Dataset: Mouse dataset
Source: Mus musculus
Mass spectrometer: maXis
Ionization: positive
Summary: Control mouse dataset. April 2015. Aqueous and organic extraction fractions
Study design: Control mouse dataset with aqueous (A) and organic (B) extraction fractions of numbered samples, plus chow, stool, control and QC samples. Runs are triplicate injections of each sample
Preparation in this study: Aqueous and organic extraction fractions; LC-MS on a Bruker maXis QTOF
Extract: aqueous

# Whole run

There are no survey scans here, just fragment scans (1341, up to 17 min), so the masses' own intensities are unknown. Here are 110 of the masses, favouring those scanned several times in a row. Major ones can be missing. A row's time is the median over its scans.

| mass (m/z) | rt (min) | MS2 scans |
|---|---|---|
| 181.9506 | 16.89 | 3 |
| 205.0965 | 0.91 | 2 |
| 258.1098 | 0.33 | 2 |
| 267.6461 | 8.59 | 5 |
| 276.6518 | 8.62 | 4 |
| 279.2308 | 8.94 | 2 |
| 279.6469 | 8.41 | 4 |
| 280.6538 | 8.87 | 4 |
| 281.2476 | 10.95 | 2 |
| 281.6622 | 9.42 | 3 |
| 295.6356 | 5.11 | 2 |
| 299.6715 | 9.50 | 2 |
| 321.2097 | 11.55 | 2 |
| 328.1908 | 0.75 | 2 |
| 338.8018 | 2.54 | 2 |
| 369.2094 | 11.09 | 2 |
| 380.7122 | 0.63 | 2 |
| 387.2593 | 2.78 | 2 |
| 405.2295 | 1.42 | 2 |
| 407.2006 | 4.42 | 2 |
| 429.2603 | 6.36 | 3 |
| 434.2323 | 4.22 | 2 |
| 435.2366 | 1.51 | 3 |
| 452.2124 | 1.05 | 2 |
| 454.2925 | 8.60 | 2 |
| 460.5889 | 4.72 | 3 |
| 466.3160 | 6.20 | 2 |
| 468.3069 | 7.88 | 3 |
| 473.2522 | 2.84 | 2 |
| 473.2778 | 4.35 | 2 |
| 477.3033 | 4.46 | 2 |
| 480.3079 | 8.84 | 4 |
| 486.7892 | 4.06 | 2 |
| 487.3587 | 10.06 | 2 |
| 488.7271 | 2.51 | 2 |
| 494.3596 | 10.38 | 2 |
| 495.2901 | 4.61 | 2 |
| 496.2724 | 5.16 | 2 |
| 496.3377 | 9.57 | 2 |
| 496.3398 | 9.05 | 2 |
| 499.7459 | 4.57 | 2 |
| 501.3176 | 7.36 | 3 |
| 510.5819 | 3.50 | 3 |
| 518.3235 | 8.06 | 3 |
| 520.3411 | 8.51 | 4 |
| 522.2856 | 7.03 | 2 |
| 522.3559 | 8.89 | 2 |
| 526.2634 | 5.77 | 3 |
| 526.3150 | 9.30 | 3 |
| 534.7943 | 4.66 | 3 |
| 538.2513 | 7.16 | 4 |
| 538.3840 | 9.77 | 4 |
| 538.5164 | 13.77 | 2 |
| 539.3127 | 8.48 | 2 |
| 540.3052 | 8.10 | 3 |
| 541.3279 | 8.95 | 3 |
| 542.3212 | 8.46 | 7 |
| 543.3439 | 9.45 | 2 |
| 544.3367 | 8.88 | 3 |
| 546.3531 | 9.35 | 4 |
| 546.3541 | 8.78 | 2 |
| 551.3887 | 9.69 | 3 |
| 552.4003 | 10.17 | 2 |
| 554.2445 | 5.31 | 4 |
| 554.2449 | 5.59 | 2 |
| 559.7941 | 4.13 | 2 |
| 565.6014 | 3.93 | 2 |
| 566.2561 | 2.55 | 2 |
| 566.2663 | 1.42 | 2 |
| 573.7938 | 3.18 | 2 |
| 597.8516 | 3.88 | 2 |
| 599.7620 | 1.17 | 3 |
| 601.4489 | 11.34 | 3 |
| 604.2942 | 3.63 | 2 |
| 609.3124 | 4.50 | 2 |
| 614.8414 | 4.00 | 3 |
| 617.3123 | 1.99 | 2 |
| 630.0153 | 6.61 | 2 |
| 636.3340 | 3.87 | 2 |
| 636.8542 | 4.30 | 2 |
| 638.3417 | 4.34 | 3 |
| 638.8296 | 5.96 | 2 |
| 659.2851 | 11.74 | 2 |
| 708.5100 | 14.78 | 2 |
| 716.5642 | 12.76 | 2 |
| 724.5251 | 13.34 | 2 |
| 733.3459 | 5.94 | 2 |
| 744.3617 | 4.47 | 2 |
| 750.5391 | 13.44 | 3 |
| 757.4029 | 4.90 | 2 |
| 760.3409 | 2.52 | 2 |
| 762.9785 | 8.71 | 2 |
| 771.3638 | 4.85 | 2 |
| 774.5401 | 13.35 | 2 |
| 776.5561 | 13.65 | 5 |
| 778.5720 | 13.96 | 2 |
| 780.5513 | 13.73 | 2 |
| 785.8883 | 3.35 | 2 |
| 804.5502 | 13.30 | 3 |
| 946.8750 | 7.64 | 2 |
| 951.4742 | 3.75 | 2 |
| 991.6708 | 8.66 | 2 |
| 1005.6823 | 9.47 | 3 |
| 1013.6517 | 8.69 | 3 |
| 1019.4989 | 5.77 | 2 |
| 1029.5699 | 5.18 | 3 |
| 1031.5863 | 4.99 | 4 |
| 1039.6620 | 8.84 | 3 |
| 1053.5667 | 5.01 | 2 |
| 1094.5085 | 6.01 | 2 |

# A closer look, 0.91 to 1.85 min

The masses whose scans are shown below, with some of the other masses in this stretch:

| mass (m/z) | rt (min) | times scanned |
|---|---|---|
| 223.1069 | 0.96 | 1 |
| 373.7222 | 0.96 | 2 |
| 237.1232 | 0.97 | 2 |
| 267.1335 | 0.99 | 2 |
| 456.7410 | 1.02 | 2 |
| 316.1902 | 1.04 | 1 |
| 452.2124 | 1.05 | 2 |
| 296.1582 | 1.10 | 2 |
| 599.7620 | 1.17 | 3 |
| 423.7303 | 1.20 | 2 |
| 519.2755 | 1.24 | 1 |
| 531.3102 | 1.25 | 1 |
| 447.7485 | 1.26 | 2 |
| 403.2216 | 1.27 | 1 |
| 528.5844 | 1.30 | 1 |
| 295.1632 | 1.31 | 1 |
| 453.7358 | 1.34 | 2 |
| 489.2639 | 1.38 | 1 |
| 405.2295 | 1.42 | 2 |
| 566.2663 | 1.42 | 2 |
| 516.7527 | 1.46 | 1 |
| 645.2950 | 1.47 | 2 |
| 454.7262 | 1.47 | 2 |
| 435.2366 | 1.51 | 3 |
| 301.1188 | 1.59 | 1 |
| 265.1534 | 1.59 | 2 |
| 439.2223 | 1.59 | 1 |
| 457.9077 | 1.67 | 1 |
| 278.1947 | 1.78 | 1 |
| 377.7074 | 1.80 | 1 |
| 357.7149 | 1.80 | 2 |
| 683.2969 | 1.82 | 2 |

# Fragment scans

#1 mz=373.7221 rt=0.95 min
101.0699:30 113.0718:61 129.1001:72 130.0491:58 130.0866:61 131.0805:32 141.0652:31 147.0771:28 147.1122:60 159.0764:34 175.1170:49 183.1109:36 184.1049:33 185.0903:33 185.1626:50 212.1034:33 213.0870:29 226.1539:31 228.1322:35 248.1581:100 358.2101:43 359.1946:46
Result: Fragments with one fitting formula: 113.0718 C5H9N2O+, 101.0699 C4H9N2O+.

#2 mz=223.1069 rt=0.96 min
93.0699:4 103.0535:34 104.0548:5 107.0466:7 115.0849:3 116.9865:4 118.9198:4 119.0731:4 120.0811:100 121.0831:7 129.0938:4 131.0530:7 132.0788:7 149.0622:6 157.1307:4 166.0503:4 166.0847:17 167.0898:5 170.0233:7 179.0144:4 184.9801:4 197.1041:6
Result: Tentatively Glycyl-phenylalanine, NCC(=O)NC(Cc1ccccc1)C(=O)O or a related isomer (C11H14N2O3, [M+H]+).
Ranked candidates for C11H14N2O3 [M+H]+: Glycyl-phenylalanine, NCC(=O)NC(Cc1ccccc1)C(=O)O, p=0.38; 2-(methylcarbamoylamino)-3-phenylpropanoic acid, CNC(=O)NC(Cc1ccccc1)C(=O)O, p=0.04; not listed, p=0.58
Fragment ions: 103.0535 C8H7+ loss of C3H8N2O3; 107.0466 C2H7N2O3+ loss of C9H8; 166.0847 C9H12NO2+ loss of C2H3NO

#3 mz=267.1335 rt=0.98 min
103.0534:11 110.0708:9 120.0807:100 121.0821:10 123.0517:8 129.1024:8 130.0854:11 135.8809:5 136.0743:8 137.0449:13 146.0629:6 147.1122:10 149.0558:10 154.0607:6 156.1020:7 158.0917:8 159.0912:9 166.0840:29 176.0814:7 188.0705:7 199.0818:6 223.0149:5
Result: Ion C13H19N2O4+, likely [M+H]+ of C13H18N2O4; structure open. This scan alone may not settle the call.
Fragment ions: 103.0534 C8H7+ loss of C5H12N2O4; 130.0854 C6H12NO2+ loss of C7H7NO2; 136.0743 C8H10NO+ loss of C5H9NO3; 147.1122 C6H15N2O2+ loss of C7H4O2; 149.0558 C4H9N2O4+ loss of C9H10; 156.1020 C8H14NO2+ loss of C5H5NO2; 159.0912 C10H11N2+ loss of C3H8O4; 188.0705 C11H10NO2+

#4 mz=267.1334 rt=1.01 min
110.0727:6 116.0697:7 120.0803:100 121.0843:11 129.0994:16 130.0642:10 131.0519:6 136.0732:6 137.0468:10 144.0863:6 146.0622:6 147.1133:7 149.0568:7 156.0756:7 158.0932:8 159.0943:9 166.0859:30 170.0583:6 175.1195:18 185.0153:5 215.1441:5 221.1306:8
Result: Best ion formula, uncertain: C13H19N2O4+.
Fragment ions: 116.0697 C5H10NO2+ loss of C8H9NO2; 130.0642 C9H8N+ loss of C4H11NO4; 147.1133 C6H15N2O2+ loss of C7H4O2; 149.0568 C4H9N2O4+ loss of C9H10; 166.0859 C9H12NO2+ loss of C4H7NO2; 170.0583 C11H8NO+; 221.1306 C12H17N2O2+ loss of CH2O2

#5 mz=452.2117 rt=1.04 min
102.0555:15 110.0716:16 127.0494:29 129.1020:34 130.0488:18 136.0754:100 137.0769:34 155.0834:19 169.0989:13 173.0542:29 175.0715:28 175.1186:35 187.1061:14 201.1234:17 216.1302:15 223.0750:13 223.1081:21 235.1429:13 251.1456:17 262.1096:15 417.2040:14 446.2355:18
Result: Fragments with one fitting formula: 173.0542 C6H9N2O4+, 102.0555 C4H8NO2+.

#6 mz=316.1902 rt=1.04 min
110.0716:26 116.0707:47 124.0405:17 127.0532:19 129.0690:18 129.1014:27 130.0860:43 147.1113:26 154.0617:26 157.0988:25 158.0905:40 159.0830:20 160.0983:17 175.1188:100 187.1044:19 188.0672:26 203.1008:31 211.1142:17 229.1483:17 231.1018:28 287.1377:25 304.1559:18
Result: Best ion formula, uncertain: C19H26NO3+. This scan alone may not settle the call. Some main peaks are unassigned, so the spectrum may be mixed.

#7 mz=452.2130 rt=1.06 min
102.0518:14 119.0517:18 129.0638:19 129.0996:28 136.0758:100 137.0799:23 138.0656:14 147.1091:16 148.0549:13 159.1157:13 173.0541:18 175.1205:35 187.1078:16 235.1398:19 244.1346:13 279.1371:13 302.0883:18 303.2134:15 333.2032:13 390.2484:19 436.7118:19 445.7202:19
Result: Fragments with one fitting formula: 173.0541 C6H9N2O4+.

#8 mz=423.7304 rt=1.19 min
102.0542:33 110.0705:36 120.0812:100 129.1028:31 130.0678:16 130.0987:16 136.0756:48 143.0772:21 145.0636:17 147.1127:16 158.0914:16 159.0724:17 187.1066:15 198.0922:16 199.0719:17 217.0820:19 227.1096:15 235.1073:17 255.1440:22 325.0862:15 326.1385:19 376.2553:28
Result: Fragments with one fitting formula: 102.0542 C4H8NO2+.

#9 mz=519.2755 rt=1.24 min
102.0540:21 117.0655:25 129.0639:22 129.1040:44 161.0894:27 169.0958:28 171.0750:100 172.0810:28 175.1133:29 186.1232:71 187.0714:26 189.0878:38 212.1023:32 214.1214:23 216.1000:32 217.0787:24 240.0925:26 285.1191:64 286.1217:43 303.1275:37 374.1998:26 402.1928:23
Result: Fragments with one fitting formula: 102.0540 C4H8NO2+.

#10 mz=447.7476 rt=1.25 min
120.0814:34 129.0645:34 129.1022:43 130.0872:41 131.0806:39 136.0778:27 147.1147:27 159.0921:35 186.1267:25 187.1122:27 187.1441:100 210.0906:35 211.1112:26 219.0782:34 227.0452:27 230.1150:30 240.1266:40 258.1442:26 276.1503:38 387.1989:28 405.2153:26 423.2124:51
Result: Not annotated.

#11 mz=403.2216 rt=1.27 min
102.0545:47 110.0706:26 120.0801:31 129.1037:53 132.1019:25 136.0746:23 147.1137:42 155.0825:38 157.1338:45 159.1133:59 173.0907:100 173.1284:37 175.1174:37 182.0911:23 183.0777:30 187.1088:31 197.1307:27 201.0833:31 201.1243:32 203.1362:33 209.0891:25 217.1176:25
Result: Fragments with one fitting formula: 102.0545 C4H8NO2+.

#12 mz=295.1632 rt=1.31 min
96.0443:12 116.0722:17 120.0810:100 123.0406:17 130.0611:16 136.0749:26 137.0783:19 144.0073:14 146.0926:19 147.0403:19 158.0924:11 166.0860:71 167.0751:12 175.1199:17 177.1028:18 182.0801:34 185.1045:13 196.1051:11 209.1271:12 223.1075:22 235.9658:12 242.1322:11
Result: Best ion formula, uncertain: C15H23N2O4+. This scan alone may not settle the call.
Fragment ions: 96.0443 C5H6NO+ loss of C10H17NO3; 116.0722 C5H10NO2+ loss of C10H13NO2; 123.0406 C2H7N2O4+ loss of C13H16; 136.0749 C8H10NO+ loss of C7H13NO3; 147.0403 C4H7N2O4+ loss of C11H16; 166.0860 C9H12NO2+ loss of C6H11NO2; 177.1028 C10H13N2O+ loss of C5H10O3; 182.0801 C9H12NO3+ loss of C6H11NO; 209.1271 C11H17N2O2+ loss of C4H6O2; 223.1075 C11H15N2O3+ loss of C4H8O

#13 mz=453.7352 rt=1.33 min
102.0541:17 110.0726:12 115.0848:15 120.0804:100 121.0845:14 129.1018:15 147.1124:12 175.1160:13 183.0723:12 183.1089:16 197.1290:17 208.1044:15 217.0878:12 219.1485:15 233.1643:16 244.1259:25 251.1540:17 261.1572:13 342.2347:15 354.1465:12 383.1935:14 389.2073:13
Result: Fragments with one fitting formula: 115.0848 C5H11N2O+, 102.0541 C4H8NO2+.

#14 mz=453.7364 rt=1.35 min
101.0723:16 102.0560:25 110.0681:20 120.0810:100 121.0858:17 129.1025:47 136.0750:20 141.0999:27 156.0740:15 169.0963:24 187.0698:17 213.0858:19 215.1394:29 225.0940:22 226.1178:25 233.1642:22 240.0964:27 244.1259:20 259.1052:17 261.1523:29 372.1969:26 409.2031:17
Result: Fragments with one fitting formula: 102.0560 C4H8NO2+, 101.0723 C4H9N2O+.

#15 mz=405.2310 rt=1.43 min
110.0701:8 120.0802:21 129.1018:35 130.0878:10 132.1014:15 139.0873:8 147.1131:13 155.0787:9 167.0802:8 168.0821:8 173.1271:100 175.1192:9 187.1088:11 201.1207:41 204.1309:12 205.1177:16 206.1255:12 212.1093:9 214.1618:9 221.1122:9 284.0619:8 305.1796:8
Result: Tentatively CC(C)CC(NC(=O)C(NC(=O)C(N)CO)C(C)C)C(=O)NC(CO)C(=O)O or a related isomer (C17H32N4O7, [M+H]+). Likely class: Polypeptides. This scan alone may not settle the call.
Fragment ions: 110.0701 C5H8N3+; 130.0878 C6H12NO2+; 132.1014 C6H14NO2+; 139.0873 C7H11N2O+; 147.1131 C6H15N2O2+; 167.0802 C8H11N2O2+; 168.0821 C12H10N+; 173.1271 C8H17N2O2+; 175.1192 C6H15N4O2+; 187.1088 C8H15N2O3+; 205.1177 C8H17N2O4+; 221.1122 C8H17N2O5+ loss of C9H16N2O2; 305.1796 C12H25N4O5+ loss of C5H8O2

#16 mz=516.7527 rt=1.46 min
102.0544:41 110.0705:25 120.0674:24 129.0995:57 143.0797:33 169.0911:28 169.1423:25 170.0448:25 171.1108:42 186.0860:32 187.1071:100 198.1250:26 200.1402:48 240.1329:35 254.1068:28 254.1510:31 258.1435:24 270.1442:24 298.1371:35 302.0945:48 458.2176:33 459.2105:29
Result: Fragments with one fitting formula: 102.0544 C4H8NO2+.

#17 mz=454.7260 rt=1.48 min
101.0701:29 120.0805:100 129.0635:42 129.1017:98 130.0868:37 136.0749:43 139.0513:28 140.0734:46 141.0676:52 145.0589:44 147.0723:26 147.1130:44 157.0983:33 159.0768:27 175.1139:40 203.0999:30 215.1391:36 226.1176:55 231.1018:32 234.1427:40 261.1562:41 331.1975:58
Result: Fragments with one fitting formula: 145.0589 C5H9N2O3+, 101.0701 C4H9N2O+.

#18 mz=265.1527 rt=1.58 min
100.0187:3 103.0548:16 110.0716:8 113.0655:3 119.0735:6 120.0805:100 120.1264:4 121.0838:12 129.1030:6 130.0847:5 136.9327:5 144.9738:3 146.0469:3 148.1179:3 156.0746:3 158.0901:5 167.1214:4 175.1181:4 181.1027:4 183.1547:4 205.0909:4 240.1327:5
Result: Ion C14H21N2O3+, likely [M+H]+ of C14H20N2O3; structure open.
Fragment ions: 103.0548 C8H7+ loss of C6H14N2O3; 130.0847 C6H12NO2+ loss of C8H9NO

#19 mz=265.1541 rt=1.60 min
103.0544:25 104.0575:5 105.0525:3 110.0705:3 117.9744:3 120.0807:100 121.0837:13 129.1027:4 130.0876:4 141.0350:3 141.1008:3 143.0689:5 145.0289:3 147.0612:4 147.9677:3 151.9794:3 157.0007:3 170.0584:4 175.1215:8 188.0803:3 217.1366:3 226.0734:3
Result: Tentatively Phenylalanylvaline, CC(C)C(NC(=O)C(N)Cc1ccccc1)C(=O)O or a related isomer (C14H20N2O3, [M+H]+). Likely class: Carboxylic acids and derivatives.
Fragment ions: 103.0544 C8H7+ loss of C6H14N2O3; 130.0876 C6H12NO2+ loss of C8H9NO; 143.0689 C7H11O3+ loss of C7H10N2; 170.0584 C11H8NO+; 175.1215 C11H15N2+ loss of C3H6O3

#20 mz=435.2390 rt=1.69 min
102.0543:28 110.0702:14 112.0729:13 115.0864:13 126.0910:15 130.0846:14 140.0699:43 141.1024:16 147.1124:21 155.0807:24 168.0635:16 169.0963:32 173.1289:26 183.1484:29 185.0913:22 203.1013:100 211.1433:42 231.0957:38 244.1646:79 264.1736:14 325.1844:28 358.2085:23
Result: Probably not a sample metabolite as such: magnesium adduct ion, MgC15H38N3O8Na+.

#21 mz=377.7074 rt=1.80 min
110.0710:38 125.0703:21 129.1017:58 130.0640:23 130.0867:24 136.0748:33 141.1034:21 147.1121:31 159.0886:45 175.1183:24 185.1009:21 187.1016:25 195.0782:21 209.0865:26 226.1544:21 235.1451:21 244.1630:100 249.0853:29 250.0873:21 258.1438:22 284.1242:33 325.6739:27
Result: Fragments with one fitting formula: 141.1034 C7H13N2O+.

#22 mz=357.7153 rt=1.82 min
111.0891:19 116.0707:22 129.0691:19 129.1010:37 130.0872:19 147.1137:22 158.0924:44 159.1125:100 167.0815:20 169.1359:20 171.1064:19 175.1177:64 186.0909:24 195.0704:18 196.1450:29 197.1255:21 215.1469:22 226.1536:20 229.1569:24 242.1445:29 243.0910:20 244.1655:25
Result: Fragments with one fitting formula: 116.0707 C5H10NO2+.

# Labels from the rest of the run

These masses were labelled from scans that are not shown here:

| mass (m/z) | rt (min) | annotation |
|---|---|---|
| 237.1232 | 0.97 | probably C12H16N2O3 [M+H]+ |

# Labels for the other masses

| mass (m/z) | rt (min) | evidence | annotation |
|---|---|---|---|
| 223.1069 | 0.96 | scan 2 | tentatively Glycyl-phenylalanine or an isomer, C11H14N2O3 [M+H]+ |
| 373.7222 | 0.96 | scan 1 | not assigned |
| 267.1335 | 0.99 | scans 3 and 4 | probably C13H18N2O4 [M+H]+ |
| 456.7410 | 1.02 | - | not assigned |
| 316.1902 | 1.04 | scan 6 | tentatively C19H26NO3+ (the spectrum may be mixed) |
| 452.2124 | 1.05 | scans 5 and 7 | not assigned |
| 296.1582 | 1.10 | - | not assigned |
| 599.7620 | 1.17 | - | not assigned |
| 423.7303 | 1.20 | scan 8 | not assigned |
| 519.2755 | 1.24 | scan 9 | not assigned |
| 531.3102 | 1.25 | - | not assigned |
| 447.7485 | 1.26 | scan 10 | not assigned |
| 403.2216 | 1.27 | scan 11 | not assigned |
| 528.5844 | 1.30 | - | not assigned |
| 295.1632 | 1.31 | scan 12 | tentatively C15H23N2O4+ |
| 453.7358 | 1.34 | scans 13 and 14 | not assigned |
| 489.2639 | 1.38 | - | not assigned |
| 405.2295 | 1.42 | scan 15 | tentatively CC(C)CC(NC(=O)C(NC(=O)C(N)CO)C(C)C)C(=O)NC(CO)C(=O)O or an isomer, C17H32N4O7 [M+H]+ |
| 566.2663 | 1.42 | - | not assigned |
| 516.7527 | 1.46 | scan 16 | not assigned |
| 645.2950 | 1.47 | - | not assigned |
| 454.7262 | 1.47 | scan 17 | not assigned |
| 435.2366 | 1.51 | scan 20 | probably a magnesium adduct ion |
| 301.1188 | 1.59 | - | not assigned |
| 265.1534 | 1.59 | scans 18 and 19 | tentatively Phenylalanylvaline or an isomer, C14H20N2O3 [M+H]+ |
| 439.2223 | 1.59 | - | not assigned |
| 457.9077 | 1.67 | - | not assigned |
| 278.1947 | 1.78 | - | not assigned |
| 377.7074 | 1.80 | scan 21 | not assigned |
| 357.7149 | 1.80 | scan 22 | not assigned |
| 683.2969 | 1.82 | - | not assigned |